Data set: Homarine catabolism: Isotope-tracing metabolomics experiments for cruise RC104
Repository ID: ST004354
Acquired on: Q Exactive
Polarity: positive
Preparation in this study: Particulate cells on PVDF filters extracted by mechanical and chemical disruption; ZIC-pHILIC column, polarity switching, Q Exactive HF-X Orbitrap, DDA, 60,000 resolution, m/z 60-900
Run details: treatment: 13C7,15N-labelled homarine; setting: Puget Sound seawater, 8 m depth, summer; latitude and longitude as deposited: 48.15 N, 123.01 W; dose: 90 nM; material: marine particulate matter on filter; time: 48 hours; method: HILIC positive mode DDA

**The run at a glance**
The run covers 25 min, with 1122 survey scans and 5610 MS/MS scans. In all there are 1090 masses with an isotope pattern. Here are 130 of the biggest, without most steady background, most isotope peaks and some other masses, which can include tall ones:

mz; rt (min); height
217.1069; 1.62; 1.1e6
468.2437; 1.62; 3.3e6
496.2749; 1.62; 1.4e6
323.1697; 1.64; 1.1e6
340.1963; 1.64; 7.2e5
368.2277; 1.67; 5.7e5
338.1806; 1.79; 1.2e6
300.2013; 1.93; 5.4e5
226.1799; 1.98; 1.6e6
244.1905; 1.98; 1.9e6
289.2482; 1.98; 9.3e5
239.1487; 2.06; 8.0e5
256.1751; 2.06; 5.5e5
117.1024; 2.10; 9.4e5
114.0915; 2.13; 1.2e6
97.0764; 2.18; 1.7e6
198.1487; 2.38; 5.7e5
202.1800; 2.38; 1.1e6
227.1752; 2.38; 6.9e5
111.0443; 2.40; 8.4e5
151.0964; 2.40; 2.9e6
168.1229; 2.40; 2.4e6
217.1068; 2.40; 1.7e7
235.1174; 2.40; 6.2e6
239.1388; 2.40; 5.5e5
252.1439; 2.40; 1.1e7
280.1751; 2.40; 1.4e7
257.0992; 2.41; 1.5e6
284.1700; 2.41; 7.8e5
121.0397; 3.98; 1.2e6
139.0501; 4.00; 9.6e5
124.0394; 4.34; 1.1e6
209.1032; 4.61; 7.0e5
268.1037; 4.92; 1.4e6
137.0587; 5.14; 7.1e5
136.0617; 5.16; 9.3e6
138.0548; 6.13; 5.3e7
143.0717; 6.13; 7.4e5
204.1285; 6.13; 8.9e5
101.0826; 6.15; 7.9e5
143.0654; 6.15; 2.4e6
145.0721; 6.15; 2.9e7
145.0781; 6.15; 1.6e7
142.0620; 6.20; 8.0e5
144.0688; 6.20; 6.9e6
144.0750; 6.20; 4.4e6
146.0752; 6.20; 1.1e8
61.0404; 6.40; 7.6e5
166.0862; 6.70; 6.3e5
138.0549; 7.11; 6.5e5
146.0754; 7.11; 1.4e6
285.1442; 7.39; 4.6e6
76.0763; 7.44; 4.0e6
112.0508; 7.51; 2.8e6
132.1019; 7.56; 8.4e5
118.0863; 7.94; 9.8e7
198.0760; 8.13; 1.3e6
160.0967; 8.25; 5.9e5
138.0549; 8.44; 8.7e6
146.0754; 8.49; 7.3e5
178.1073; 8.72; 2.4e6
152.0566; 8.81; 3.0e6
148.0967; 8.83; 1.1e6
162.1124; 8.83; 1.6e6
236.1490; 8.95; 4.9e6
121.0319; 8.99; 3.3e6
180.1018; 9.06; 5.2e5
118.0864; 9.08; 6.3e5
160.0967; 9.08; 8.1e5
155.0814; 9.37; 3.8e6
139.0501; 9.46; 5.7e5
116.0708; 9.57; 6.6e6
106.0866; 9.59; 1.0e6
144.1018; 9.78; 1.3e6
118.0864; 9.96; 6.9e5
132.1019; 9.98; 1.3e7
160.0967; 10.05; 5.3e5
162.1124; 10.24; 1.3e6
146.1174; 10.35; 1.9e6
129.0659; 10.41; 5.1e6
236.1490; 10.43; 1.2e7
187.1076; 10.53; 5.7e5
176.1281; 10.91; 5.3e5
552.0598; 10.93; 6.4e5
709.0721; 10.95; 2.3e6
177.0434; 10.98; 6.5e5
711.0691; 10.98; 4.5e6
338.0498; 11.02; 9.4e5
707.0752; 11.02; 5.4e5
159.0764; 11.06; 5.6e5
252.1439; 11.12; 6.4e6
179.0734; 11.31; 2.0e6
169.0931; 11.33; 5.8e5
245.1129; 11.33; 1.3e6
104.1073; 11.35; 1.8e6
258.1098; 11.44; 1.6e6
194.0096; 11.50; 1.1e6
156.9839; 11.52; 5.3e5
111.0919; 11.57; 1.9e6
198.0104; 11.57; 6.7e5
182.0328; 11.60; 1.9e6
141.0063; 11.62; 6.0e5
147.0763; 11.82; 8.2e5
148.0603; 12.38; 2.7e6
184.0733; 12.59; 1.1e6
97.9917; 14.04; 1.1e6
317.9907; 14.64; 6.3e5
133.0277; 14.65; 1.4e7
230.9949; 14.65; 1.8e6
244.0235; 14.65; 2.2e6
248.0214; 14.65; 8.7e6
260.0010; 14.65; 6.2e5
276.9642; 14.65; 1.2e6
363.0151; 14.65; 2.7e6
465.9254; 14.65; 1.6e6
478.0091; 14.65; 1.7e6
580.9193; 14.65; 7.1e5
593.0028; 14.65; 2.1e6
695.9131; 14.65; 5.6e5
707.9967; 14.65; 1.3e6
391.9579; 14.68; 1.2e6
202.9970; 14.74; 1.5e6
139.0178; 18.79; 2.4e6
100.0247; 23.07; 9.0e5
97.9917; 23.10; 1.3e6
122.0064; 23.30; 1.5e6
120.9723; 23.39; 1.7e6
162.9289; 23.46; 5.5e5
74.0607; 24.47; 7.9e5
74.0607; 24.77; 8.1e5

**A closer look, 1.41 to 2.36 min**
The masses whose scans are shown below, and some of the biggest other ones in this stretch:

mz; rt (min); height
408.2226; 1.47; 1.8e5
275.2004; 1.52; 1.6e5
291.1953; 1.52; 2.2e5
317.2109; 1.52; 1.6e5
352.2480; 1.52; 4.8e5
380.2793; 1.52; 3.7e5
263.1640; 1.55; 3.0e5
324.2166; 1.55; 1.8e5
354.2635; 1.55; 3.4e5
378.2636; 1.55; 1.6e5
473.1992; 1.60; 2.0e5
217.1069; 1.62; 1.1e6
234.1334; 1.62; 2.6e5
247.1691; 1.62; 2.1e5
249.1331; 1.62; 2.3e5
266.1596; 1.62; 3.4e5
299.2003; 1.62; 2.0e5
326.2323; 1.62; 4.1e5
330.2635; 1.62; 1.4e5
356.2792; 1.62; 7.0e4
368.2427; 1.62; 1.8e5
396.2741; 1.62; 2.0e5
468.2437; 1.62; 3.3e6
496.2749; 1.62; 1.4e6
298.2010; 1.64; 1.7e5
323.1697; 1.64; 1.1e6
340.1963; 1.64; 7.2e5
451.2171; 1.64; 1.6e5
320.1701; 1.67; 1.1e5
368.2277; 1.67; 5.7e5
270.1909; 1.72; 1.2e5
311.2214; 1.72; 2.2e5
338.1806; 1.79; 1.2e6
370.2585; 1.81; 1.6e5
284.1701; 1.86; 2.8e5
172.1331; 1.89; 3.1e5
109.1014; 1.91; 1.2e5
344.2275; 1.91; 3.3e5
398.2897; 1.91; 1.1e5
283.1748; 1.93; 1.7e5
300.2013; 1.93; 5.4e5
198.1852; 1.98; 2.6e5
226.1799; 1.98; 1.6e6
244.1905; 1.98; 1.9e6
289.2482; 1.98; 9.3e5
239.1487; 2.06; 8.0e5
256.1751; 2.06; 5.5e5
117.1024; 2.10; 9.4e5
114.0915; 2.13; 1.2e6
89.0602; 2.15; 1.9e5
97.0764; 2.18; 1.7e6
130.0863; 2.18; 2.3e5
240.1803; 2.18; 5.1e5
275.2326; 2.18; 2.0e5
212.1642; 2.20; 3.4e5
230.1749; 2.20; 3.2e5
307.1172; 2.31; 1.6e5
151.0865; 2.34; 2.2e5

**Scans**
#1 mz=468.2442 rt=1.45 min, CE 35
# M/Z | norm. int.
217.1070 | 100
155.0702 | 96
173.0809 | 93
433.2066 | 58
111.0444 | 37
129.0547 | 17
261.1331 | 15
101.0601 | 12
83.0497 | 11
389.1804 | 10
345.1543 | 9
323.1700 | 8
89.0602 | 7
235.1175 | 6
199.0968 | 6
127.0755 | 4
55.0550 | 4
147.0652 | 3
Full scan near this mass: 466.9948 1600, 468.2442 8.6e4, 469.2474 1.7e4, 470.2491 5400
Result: C20H38NO11+; most likely C20H34O11 as [M+NH4]+. No structure assigned. Class: Carboxylic acids and derivatives.
Candidates for C20H34O11 [M+NH4]+, with the chance of each:
- O=C(O)CCCCC(=O)OCCOCCOCCOCCOC(=O)CCCCC(=O)O 0.07
- O=C(CCCCC(=O)OCCOCCOC(=O)CCCCC(=O)OCCO)OCCO (in silico) 0.05
- not listed 0.88
Assigned peaks:
- 323.1700 C14H27O8+
- 261.1331 C12H21O6+
- 235.1175 C10H19O6+
- 217.1070 C10H17O5+
- 199.0968 C10H15O4+
- 173.0809 C8H13O4+
- 155.0702 C8H11O3+
- 129.0547 C6H9O3+
- 127.0755 C7H11O2+
- 111.0444 C6H7O2+
- 101.0601 C5H9O2+
- 89.0602 C4H9O2+
- 83.0497 C5H7O+

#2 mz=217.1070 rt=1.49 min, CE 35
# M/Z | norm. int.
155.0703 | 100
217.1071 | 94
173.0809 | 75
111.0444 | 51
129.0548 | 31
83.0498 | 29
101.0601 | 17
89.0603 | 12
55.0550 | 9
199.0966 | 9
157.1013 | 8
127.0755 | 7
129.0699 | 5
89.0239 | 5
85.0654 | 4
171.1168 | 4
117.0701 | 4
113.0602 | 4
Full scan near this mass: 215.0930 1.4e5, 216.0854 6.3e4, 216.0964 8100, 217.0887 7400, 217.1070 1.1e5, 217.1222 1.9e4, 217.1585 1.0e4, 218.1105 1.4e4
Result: Comes out with scan 1, whose fragments include this mass, so it may be a piece formed before the scan. From this scan alone: The ion is C10H17O5+.
Assigned peaks:
- 217.1071 C10H17O5+ (precursor)
- 199.0966 C10H15O4+ (H2O lost)
- 173.0809 C8H13O4+ (C2H4O lost)
- 155.0703 C8H11O3+ (C2H6O2 lost)
- 129.0548 C6H9O3+ (C4H8O2 lost)
- 127.0755 C7H11O2+ (C3H6O3 lost)
- 111.0444 C6H7O2+
- 101.0601 C5H9O2+
- 89.0603 C4H9O2+
- 89.0239 C3H5O3+
- 85.0654 C5H9O+
- 83.0498 C5H7O+
- 55.0550 C4H7+

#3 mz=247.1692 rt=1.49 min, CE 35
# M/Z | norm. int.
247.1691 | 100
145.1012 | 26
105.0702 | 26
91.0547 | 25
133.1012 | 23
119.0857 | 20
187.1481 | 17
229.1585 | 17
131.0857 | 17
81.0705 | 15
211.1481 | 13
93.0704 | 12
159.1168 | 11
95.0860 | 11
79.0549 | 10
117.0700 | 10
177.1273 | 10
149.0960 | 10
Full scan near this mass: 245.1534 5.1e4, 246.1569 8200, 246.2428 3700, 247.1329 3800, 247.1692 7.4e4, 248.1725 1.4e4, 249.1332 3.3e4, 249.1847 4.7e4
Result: The ion is C16H23O2+.
Assigned peaks:
- 247.1691 C16H23O2+ (precursor)
- 229.1585 C16H21O+ (H2O lost)
- 211.1481 C16H19+ (2 H2O lost)
- 187.1481 C14H19+ (C2H4O2 lost)
- 177.1273 C12H17O+ (C4H6O lost)
- 159.1168 C12H15+ (C4H8O2 lost)
- 149.0960 C10H13O+ (C6H10O lost)
- 145.1012 C11H13+
- 133.1012 C10H13+
- 131.0857 C10H11+
- 119.0857 C9H11+
- 117.0700 C9H9+
- 105.0702 C8H9+
- 95.0860 C7H11+
- 93.0704 C7H9+
- 91.0547 C7H7+
- 81.0705 C6H9+
- 79.0549 C6H7+

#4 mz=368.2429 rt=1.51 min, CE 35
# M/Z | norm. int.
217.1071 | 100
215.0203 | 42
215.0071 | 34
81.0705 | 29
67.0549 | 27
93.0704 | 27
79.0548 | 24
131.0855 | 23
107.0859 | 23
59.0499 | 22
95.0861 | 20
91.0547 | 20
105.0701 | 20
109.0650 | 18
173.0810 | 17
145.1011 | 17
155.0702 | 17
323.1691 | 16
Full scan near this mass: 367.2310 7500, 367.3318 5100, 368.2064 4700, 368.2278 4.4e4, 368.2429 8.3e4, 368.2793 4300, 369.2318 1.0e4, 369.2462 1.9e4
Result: C20H34NO5+; most likely C20H30O5 as [M+NH4]+. No structure assigned.
Assigned peaks:
- 217.1071 C10H17O5+
- 173.0810 C8H13O4+
- 155.0702 C8H11O3+
- 145.1011 C11H13+
- 131.0855 C10H11+
- 109.0650 C7H9O+
- 107.0859 C8H11+
- 105.0701 C8H9+
- 95.0861 C7H11+
- 93.0704 C7H9+
- 91.0547 C7H7+
- 81.0705 C6H9+
- 79.0548 C6H7+
- 67.0549 C5H7+
- 59.0499 C3H7O+

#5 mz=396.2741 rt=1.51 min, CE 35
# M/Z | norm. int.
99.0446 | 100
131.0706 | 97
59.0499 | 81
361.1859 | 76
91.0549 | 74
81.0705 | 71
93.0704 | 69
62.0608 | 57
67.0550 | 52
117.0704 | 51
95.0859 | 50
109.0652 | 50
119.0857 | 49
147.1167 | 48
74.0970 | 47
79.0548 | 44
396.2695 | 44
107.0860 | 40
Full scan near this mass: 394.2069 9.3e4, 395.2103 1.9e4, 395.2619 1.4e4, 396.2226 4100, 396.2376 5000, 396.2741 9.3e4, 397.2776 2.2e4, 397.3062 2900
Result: The ion is C22H38NO5+.
Assigned peaks:
- 147.1167 C11H15+
- 131.0706 C6H11O3+
- 119.0857 C9H11+
- 117.0704 C9H9+
- 109.0652 C7H9O+
- 107.0860 C8H11+
- 99.0446 C5H7O2+
- 95.0859 C7H11+
- 93.0704 C7H9+
- 91.0549 C7H7+
- 81.0705 C6H9+
- 79.0548 C6H7+
- 74.0970 C4H12N+
- 67.0550 C5H7+
- 62.0608 C2H8NO+
- 59.0499 C3H7O+

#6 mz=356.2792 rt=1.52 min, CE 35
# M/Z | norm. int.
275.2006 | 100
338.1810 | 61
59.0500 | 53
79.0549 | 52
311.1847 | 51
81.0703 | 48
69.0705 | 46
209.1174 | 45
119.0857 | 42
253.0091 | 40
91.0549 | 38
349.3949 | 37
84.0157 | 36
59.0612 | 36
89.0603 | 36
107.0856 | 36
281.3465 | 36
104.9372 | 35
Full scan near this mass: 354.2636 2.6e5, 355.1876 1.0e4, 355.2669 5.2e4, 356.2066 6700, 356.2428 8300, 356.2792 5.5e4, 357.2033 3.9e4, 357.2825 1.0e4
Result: Tentative composition C20H38NO4+.
Assigned peaks:
- 275.2006 C18H27O2+
- 119.0857 C9H11+
- 107.0856 C8H11+
- 91.0549 C7H7+
- 81.0703 C6H9+
- 79.0549 C6H7+
- 69.0705 C5H9+
- 59.0500 C3H7O+

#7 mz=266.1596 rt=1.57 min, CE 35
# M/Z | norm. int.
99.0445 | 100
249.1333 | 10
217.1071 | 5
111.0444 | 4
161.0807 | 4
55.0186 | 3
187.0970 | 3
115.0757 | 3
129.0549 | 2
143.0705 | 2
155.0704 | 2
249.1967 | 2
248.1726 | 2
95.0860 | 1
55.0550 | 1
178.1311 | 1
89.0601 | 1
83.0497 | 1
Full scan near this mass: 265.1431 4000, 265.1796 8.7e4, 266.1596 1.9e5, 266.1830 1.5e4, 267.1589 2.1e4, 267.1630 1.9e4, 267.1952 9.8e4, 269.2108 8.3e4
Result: The ion is C11H24NO6+.
Assigned peaks:
- 249.1333 C11H21O6+ (NH3 lost)
- 217.1071 C10H17O5+
- 161.0807 C7H13O4+
- 111.0444 C6H7O2+
- 99.0445 C5H7O2+

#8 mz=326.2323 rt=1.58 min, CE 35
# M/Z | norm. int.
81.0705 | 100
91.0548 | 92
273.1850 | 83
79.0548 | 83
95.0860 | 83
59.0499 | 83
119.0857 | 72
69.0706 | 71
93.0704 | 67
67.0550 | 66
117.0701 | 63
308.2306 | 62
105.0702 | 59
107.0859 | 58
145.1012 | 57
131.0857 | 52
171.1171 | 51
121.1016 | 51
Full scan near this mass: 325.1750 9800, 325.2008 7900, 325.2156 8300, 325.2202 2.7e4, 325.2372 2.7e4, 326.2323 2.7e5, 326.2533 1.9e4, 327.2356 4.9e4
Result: C18H32NO4+; most likely C18H28O4 as [M+NH4]+. No structure assigned.
Assigned peaks:
- 273.1850 C18H25O2+ (2 H2O + NH3 lost)
- 171.1171 C13H15+
- 145.1012 C11H13+
- 131.0857 C10H11+
- 121.1016 C9H13+
- 119.0857 C9H11+
- 117.0701 C9H9+
- 107.0859 C8H11+
- 105.0702 C8H9+
- 95.0860 C7H11+
- 93.0704 C7H9+
- 91.0548 C7H7+
- 81.0705 C6H9+
- 79.0548 C6H7+
- 69.0706 C5H9+
- 67.0550 C5H7+
- 59.0499 C3H7O+

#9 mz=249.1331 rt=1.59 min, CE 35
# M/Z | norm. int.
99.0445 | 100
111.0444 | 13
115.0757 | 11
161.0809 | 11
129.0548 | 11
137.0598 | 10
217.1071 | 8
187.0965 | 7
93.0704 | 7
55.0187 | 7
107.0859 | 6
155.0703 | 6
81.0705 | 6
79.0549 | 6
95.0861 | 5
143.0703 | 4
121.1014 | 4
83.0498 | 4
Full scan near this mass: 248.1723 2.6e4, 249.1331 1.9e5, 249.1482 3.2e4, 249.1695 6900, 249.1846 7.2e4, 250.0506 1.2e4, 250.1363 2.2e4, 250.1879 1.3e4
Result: C11H21O6+; most likely C11H20O6 as [M+H]+. No structure assigned. This ion alone may not settle the call.
Assigned peaks:
- 217.1071 C10H17O5+ (CH4O lost)
- 187.0965 C9H15O4+ (C2H6O2 lost)
- 161.0809 C7H13O4+ (C4H8O2 lost)
- 155.0703 C8H11O3+
- 143.0703 C7H11O3+
- 137.0598 C8H9O2+
- 129.0548 C6H9O3+
- 121.1014 C9H13+
- 115.0757 C6H11O2+
- 111.0444 C6H7O2+
- 107.0859 C8H11+
- 99.0445 C5H7O2+
- 95.0861 C7H11+
- 93.0704 C7H9+
- 83.0498 C5H7O+
- 81.0705 C6H9+
- 79.0549 C6H7+
- 55.0187 C3H3O+

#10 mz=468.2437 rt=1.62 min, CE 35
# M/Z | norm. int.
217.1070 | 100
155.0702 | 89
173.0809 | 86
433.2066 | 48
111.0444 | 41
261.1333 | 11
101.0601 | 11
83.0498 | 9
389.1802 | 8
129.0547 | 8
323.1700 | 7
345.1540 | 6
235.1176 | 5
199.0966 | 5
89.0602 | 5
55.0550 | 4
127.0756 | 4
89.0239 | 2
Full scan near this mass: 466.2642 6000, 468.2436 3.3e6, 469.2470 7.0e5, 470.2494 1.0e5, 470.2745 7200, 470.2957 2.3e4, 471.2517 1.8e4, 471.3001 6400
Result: C20H38NO11+; most likely C20H34O11 as [M+NH4]+. No structure assigned. Class: Carboxylic acids and derivatives.
Candidates for C20H34O11 [M+NH4]+, with the chance of each:
- O=C(O)CCCCC(=O)OCCOCCOCCOCCOC(=O)CCCCC(=O)O 0.07
- O=C(CCCCC(=O)OCCOCCOC(=O)CCCCC(=O)OCCO)OCCO (in silico) 0.05
- not listed 0.88
Assigned peaks:
- 323.1700 C14H27O8+
- 261.1333 C12H21O6+
- 235.1176 C10H19O6+
- 217.1070 C10H17O5+
- 199.0966 C10H15O4+
- 173.0809 C8H13O4+
- 155.0702 C8H11O3+
- 129.0547 C6H9O3+
- 111.0444 C6H7O2+
- 101.0601 C5H9O2+
- 89.0602 C4H9O2+
- 83.0498 C5H7O+
- 55.0550 C4H7+

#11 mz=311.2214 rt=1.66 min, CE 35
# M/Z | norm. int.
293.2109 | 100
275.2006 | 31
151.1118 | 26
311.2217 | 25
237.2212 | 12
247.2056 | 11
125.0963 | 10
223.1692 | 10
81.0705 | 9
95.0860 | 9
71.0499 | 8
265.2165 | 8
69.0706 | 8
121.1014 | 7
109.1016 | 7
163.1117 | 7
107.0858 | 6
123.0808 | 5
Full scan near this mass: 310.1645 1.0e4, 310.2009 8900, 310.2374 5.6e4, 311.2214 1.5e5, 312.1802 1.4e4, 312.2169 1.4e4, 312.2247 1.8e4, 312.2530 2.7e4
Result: The ion is C18H31O4+.

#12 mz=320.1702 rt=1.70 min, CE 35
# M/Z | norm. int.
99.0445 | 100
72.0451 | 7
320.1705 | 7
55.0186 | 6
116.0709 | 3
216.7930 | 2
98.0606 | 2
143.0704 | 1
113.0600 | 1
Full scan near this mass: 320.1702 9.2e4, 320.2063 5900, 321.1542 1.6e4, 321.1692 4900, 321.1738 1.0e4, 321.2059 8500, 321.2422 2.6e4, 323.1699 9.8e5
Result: The ion is C14H26NO7+.
Assigned peaks:
- 320.1705 C14H26NO7+ (precursor)
- 99.0445 C5H7O2+
- 55.0186 C3H3O+

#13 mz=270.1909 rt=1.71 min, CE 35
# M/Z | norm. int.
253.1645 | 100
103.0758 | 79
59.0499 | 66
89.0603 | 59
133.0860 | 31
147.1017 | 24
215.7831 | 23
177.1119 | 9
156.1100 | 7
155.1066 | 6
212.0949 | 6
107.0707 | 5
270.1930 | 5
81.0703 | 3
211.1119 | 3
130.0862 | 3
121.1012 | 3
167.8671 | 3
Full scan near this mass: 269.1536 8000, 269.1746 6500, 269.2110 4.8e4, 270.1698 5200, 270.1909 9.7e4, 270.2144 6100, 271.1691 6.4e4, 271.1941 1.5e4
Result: Best structure, with high confidence: 2,5,8,11,14-Pentaoxahexadecan-16-ol, COCCOCCOCCOCCOCCO (C11H24O6, [M+NH4]+). Class: Organooxygen compounds.
Candidates for C11H24O6 [M+NH4]+, with the chance of each:
- 2,5,8,11,14-Pentaoxahexadecan-16-ol, COCCOCCOCCOCCOCCO 0.91
- not listed 0.09
Assigned peaks:
- 270.1930 C11H28NO6+ (precursor)
- 253.1645 C11H25O6+ (NH3 lost)
- 177.1119 C8H17O4+
- 155.1066 C9H15O2+
- 147.1017 C7H15O3+ (piece *CCOCCOCCOC)
- 133.0860 C6H13O3+
- 107.0707 C4H11O3+ (piece *OCCOCCO)
- 103.0758 C5H11O2+ (piece *CCOCCOC)
- 89.0603 C4H9O2+
- 59.0499 C3H7O+

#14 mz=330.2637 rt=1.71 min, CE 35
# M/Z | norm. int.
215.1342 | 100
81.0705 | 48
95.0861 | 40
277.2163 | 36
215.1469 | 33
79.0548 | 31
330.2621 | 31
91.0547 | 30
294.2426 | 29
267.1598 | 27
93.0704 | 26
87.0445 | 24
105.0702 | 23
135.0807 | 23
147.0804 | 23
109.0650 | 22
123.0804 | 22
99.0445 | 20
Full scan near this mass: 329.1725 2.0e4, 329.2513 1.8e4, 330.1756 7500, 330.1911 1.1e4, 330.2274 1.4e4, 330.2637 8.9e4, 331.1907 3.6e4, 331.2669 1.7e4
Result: Tentative composition C18H36NO4+.
Assigned peaks:
- 330.2621 C18H36NO4+ (precursor)
- 277.2163 C18H29O2+ (2 H2O + NH3 lost)
- 147.0804 C10H11O+
- 135.0807 C9H11O+
- 123.0804 C8H11O+
- 109.0650 C7H9O+
- 105.0702 C8H9+
- 99.0445 C5H7O2+
- 95.0861 C7H11+
- 93.0704 C7H9+
- 91.0547 C7H7+
- 87.0445 C4H7O2+
- 81.0705 C6H9+
- 79.0548 C6H7+

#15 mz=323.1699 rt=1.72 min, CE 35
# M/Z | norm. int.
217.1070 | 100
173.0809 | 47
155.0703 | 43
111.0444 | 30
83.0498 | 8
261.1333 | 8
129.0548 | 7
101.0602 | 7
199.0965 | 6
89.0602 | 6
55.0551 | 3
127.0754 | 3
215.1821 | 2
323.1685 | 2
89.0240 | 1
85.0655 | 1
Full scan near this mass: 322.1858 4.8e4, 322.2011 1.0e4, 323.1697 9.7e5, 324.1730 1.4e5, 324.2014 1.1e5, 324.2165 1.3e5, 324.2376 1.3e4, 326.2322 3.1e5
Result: The ion is C14H27O8+. Class: Fatty Acyls.
Assigned peaks:
- 323.1685 C14H27O8+ (precursor)
- 261.1333 C12H21O6+ (C2H6O2 lost)
- 217.1070 C10H17O5+
- 173.0809 C8H13O4+
- 155.0703 C8H11O3+
- 129.0548 C6H9O3+
- 111.0444 C6H7O2+
- 101.0602 C5H9O2+
- 89.0602 C4H9O2+
- 83.0498 C5H7O+

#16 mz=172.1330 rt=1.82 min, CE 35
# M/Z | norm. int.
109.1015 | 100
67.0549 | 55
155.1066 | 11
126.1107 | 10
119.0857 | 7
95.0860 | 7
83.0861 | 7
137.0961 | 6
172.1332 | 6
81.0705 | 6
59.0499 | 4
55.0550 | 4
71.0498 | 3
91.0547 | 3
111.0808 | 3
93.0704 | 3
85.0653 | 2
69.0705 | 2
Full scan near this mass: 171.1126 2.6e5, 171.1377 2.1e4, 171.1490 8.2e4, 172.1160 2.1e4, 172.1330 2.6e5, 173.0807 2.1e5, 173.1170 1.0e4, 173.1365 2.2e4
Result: The ion is C9H18NO2+.
Assigned peaks:
- 172.1332 C9H18NO2+ (precursor)
- 155.1066 C9H15O2+ (NH3 lost)
- 137.0961 C9H13O+ (H2O + NH3 lost)
- 119.0857 C9H11+ (2 H2O + NH3 lost)
- 109.1015 C8H13+ (CH5NO2 lost)
- 95.0860 C7H11+ (C2H7NO2 lost)
- 83.0861 C6H11+ (C3H7NO2 lost)
- 81.0705 C6H9+ (C3H9NO2 lost)
- 67.0549 C5H7+
- 59.0499 C3H7O+

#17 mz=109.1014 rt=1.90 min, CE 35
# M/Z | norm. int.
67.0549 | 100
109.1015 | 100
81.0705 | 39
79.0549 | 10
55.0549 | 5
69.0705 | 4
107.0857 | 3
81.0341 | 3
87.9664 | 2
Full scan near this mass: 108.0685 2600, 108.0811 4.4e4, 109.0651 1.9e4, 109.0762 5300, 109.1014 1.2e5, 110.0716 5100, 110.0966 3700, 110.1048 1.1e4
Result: Comes out with scan 16, whose fragments include this mass, so it may be a piece broken off in the ion source. From this scan alone: The ion is C8H13+. Possibly formed in the source.
Assigned peaks:
- 109.1015 C8H13+ (precursor)
- 81.0705 C6H9+ (C2H4 lost)
- 79.0549 C6H7+ (C2H6 lost)
- 67.0549 C5H7+ (C3H6 lost)
- 55.0549 C4H7+ (C4H6 lost)

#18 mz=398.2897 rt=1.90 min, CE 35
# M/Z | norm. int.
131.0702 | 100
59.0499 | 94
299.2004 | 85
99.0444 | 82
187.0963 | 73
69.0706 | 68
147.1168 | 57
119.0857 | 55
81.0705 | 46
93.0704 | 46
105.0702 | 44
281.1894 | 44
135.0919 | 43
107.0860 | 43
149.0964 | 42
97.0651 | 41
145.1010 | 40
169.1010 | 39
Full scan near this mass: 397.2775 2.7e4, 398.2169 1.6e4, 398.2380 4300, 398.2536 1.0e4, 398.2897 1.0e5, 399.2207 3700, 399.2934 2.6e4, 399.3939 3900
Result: C22H40NO5+; most likely C22H36O5 as [M+NH4]+. No structure assigned.
Candidates for C22H36O5 [M+NH4]+, with the chance of each:
- CCCCCC(O)C=CC1C(O)CC2OC(=CCCCC(=O)OCC)CC21 0.07
- not listed 0.93
Assigned peaks:
- 187.0963 C9H15O4+
- 169.1010 C13H13+
- 149.0964 C10H13O+
- 147.1168 C11H15+
- 145.1010 C11H13+
- 131.0702 C6H11O3+
- 119.0857 C9H11+
- 107.0860 C8H11+
- 105.0702 C8H9+
- 99.0444 C5H7O2+
- 97.0651 C6H9O+
- 93.0704 C7H9+
- 81.0705 C6H9+
- 69.0706 C5H9+
- 59.0499 C3H7O+

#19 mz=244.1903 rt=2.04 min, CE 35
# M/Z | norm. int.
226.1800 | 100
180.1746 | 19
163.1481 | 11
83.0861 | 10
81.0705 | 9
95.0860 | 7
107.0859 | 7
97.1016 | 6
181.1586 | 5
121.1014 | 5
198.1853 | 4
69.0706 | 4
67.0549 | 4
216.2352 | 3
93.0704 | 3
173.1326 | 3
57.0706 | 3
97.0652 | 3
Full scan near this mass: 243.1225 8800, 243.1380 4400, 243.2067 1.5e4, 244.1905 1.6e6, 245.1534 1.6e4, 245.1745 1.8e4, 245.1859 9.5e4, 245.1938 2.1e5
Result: The ion is C13H26NO3+.
Assigned peaks:
- 226.1800 C13H24NO2+ (H2O lost)
- 198.1853 C12H24NO+ (CH2O2 lost)
- 181.1586 C12H21O+ (CH5NO2 lost)
- 180.1746 C12H22N+ (CH2O2 + H2O lost)
- 163.1481 C12H19+
- 121.1014 C9H13+
- 107.0859 C8H11+
- 97.1016 C7H13+
- 95.0860 C7H11+
- 83.0861 C6H11+
- 81.0705 C6H9+

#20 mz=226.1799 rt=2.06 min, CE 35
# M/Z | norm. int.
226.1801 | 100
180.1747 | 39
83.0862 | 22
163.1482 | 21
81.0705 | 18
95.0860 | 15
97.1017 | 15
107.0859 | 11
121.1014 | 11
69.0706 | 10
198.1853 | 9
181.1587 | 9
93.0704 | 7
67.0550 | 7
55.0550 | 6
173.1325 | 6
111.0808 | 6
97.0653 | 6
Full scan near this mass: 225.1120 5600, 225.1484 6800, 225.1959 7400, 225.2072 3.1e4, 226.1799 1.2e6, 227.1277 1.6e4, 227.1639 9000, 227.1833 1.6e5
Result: Elutes with scan 19, whose fragments include this mass, so it may be a piece broken off in the ion source. Going by this scan only: The ion is C13H24NO2+.
Assigned peaks:
- 226.1801 C13H24NO2+ (precursor)
- 198.1853 C12H24NO+ (CO lost)
- 181.1587 C12H21O+ (CH3NO lost)
- 180.1747 C12H22N+ (CH2O2 lost)
- 173.1325 C13H17+ (2 H2O + NH3 lost)
- 163.1482 C12H19+ (CH5NO2 lost)
- 121.1014 C9H13+
- 111.0808 C7H11O+
- 107.0859 C8H11+
- 97.1017 C7H13+
- 97.0653 C6H9O+
- 95.0860 C7H11+
- 93.0704 C7H9+
- 83.0862 C6H11+
- 81.0705 C6H9+
- 69.0706 C5H9+
- 67.0550 C5H7+
- 55.0550 C4H7+

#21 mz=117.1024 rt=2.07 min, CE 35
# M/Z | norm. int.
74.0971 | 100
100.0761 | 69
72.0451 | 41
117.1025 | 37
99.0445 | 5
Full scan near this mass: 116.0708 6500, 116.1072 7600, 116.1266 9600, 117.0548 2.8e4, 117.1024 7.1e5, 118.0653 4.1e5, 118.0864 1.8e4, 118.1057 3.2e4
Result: Likely 1,1-diethylurea, CCN(CC)C(N)=O (C5H12N2O, [M+H]+).
Candidates for C5H12N2O [M+H]+, with the chance of each:
- 1,1-diethylurea, CCN(CC)C(N)=O 0.75
- not listed 0.25
Assigned peaks:
- 117.1025 C5H13N2O+ (precursor)
- 100.0761 C5H10NO+ (NH3 lost)
- 74.0971 C4H12N+ (HNCO lost)
- 72.0451 C3H6NO+ (C2H7N lost)

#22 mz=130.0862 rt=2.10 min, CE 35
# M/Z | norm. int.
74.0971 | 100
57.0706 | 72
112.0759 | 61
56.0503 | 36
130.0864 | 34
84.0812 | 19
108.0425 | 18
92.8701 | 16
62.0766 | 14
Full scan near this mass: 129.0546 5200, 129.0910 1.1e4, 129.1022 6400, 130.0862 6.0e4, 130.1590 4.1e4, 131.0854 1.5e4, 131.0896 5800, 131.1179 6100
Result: C6H12NO2+; most likely C6H11NO2 as [M+H]+. No structure assigned.
Candidates for C6H11NO2 [M+H]+, with the chance of each:
- 2-iminohexanoic acid, CCCCC(=N)C(=O)O 0.07
- 2-imino-3-methylpentanoic acid, CCC(C)C(=N)C(=O)O 0.07
- N-(2-methylpropyl)-2-oxoacetamide, CC(C)CNC(=O)C=O 0.06
- not listed 0.80
Assigned peaks:
- 130.0864 C6H12NO2+ (precursor)
- 112.0759 C6H10NO+ (H2O lost)
- 84.0812 C5H10N+ (CH2O2 lost)
- 74.0971 C4H12N+ (C2O2 lost)
- 57.0706 C4H9+ (C2H3NO2 lost)
- 56.0503 C3H6N+ (C3H6O2 lost)

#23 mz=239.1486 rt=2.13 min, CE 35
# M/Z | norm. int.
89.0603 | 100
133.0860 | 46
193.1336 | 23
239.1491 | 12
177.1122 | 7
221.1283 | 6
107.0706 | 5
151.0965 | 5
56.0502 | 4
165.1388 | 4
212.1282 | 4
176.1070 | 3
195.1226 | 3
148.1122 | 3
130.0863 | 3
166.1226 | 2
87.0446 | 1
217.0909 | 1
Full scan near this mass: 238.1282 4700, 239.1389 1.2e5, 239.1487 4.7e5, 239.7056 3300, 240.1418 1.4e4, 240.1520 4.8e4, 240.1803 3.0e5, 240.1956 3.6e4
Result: Likely pentaethylene glycol, OCCOCCOCCOCCOCCO (C10H22O6, [M+H]+). Class: Organooxygen compounds.
Candidates for C10H22O6 [M+H]+, with the chance of each:
- pentaethylene glycol, OCCOCCOCCOCCOCCO 0.87
- not listed 0.13
Assigned peaks:
- 239.1491 C10H23O6+ (precursor)
- 177.1122 C8H17O4+ (piece *CCOCCOCCOCCO)
- 151.0965 C6H15O4+ (piece *OCCOCCOCCO)
- 133.0860 C6H13O3+ (piece *CCOCCOCCO)
- 107.0706 C4H11O3+ (piece *OCCOCCO)
- 89.0603 C4H9O2+ (piece *CCOCCO)

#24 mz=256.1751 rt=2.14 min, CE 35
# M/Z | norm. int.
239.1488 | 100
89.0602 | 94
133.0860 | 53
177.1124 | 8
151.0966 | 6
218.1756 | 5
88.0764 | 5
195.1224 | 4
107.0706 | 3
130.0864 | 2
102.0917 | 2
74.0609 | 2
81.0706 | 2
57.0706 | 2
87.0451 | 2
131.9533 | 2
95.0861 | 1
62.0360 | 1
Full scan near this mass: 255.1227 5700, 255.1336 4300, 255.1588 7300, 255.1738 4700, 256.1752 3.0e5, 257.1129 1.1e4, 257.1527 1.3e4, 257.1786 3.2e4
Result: Comes out with scan 23, and together they fit one molecule, C10H22O6, as [M+H]+ there and [M+NH4]+ here. Best structure, with high confidence: pentaethylene glycol, OCCOCCOCCOCCOCCO (C10H22O6, [M+NH4]+). Class: Organooxygen compounds.
Candidates for C10H22O6 [M+NH4]+, with the chance of each:
- pentaethylene glycol, OCCOCCOCCOCCOCCO 0.91
- not listed 0.09
Assigned peaks:
- 239.1488 C10H23O6+ (NH3 lost)
- 177.1124 C8H17O4+ (piece *CCOCCOCCOCCO)
- 151.0966 C6H15O4+ (piece *OCCOCCOCCO)
- 133.0860 C6H13O3+ (piece *CCOCCOCCO)
- 89.0602 C4H9O2+ (piece *CCOCCO)

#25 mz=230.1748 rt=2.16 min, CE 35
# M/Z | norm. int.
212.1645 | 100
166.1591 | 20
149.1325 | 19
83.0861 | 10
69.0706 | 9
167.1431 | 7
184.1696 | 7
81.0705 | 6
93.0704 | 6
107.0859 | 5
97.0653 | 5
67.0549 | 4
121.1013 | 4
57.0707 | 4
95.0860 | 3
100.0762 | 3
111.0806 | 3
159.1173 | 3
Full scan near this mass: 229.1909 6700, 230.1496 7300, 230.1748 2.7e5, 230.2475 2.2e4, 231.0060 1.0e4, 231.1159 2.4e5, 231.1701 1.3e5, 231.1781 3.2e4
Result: C12H24NO3+; most likely C12H23NO3 as [M+H]+. No structure assigned. Class: Fatty Acyls.
Candidates for C12H23NO3 [M+H]+, with the chance of each:
- 12-amino-12-oxododecanoic acid, NC(=O)CCCCCCCCCCC(=O)O (in silico) 0.21
- not listed 0.79
Assigned peaks:
- 212.1645 C12H22NO2+ (H2O lost)
- 184.1696 C11H22NO+ (CH2O2 lost)
- 167.1431 C11H19O+ (CH5NO2 lost)
- 166.1591 C11H20N+ (CH2O2 + H2O lost)
- 149.1325 C11H17+
- 107.0859 C8H11+
- 97.0653 C6H9O+
- 93.0704 C7H9+
- 83.0861 C6H11+
- 81.0705 C6H9+
- 69.0706 C5H9+

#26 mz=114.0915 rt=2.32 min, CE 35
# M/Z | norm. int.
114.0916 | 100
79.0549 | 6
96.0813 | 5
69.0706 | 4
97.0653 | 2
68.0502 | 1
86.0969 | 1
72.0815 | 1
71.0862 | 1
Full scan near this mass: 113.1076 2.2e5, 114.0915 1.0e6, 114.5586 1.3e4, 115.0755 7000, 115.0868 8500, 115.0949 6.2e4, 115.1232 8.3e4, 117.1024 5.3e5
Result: The ion is C6H12NO+.
Assigned peaks:
- 114.0916 C6H12NO+ (precursor)
- 97.0653 C6H9O+ (NH3 lost)
- 96.0813 C6H10N+ (H2O lost)
- 86.0969 C5H12N+ (CO lost)
- 79.0549 C6H7+ (H2O + NH3 lost)
- 72.0815 C4H10N+ (C2H2O lost)
- 71.0862 C5H11+ (HNCO lost)
- 69.0706 C5H9+ (CH3NO lost)
- 68.0502 C4H6N+ (C2H6O lost)

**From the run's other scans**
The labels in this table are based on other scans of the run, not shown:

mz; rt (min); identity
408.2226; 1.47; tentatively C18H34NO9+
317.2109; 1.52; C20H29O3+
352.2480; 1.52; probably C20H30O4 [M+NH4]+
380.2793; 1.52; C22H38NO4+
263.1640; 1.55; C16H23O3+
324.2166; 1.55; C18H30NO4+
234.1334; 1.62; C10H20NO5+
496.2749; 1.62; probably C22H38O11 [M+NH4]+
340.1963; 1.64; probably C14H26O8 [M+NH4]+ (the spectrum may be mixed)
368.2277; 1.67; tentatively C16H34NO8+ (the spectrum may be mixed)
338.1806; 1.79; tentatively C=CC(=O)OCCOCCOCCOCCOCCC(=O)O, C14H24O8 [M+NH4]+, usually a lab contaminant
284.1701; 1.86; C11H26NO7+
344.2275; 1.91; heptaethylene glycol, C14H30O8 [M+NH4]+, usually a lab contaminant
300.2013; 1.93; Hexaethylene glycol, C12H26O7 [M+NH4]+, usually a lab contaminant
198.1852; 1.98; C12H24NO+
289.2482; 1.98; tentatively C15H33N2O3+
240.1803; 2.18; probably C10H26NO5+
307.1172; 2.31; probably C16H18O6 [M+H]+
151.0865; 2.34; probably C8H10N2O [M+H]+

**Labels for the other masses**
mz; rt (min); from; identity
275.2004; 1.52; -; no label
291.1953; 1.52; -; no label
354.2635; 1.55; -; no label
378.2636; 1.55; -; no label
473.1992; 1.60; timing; probably [M+Na]+ of the molecule that gives 468.2437 (C20H34O11)
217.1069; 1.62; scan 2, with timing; C10H17O5+, probably an in-source fragment of the molecule that gives 468.2437 (C20H34O11)
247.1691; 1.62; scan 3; C16H23O2+
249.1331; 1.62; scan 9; probably C11H20O6 [M+H]+
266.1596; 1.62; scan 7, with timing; probably [M+NH4]+ of the molecule that gives 249.1331 (C11H20O6)
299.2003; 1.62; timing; probably [M+H-2H2O]+ of the molecule that gives 352.2480 (C20H30O4)
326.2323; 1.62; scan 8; probably C18H28O4 [M+NH4]+
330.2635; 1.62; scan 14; tentatively C18H36NO4+
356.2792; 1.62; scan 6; tentatively C20H38NO4+
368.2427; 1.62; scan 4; probably C20H30O5 [M+NH4]+
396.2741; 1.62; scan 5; C22H38NO5+
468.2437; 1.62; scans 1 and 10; probably C20H34O11 [M+NH4]+
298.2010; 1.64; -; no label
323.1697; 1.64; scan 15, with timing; probably [M+H]+ of the molecule that gives 340.1963 (C14H26O8)
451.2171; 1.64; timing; probably [M+H]+ of the molecule that gives 468.2437 (C20H34O11)
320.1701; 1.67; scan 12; C14H26NO7+
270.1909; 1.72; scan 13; 2,5,8,11,14-Pentaoxahexadecan-16-ol, C11H24O6 [M+NH4]+, usually a lab contaminant
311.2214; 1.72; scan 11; probably C18H31O4+
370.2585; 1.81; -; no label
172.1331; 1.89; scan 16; C9H18NO2+
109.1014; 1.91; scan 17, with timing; C8H13+, probably an in-source fragment of the molecule that gives 172.1331 (C9H18NO2+)
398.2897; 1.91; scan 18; probably C22H36O5 [M+NH4]+
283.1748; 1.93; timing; probably [M+H]+ of the molecule that gives 300.2013 (Hexaethylene glycol), usually a lab contaminant
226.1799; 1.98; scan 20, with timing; C13H24NO2+, probably an in-source fragment of the molecule that gives 244.1905 (C13H26NO3+)
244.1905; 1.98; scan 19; C13H26NO3+
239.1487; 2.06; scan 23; likely pentaethylene glycol, C10H22O6 [M+H]+, usually a lab contaminant
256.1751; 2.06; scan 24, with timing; probably [M+NH4]+ of the molecule that gives 239.1487 (likely pentaethylene glycol), usually a lab contaminant
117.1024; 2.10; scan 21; likely 1,1-diethylurea, C5H12N2O [M+H]+, usually a lab contaminant
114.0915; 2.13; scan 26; C6H12NO+
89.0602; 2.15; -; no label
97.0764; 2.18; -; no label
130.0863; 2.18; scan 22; probably C6H11NO2 [M+H]+
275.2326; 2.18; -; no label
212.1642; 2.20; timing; probably [M+H-H2O]+ of the molecule that gives 230.1749 (C12H23NO3)
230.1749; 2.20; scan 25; probably C12H23NO3 [M+H]+

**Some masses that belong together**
- At 1.52 min, 2 masses probably come from one molecule, C20H30O4: 352.2480 [M+NH4]+ and 299.2003 [M+H-2H2O]+.
- At 1.62 min, 4 masses probably come from one molecule, C20H34O11: 468.2437 [M+NH4]+, 451.2171 [M+H]+, 473.1992 [M+Na]+ and 217.1069 fragment.
- At 1.62 min, 2 masses probably come from one molecule, C11H20O6: 249.1331 [M+H]+ and 266.1596 [M+NH4]+.
- At 1.64 min, 2 masses probably come from one molecule, C14H26O8: 340.1963 [M+NH4]+ and 323.1697 [M+H]+.
- At 1.93 min, 2 masses probably come from one molecule, Hexaethylene glycol (C12H26O7), usually a lab contaminant: 300.2013 [M+NH4]+ and 283.1748 [M+H]+.
- At 2.06 min, 2 masses probably come from one molecule, likely pentaethylene glycol (C10H22O6), usually a lab contaminant: 239.1487 [M+H]+ and 256.1751 [M+NH4]+.
- At 2.20 min, 2 masses probably come from one molecule, C12H23NO3: 230.1749 [M+H]+ and 212.1642 [M+H-H2O]+.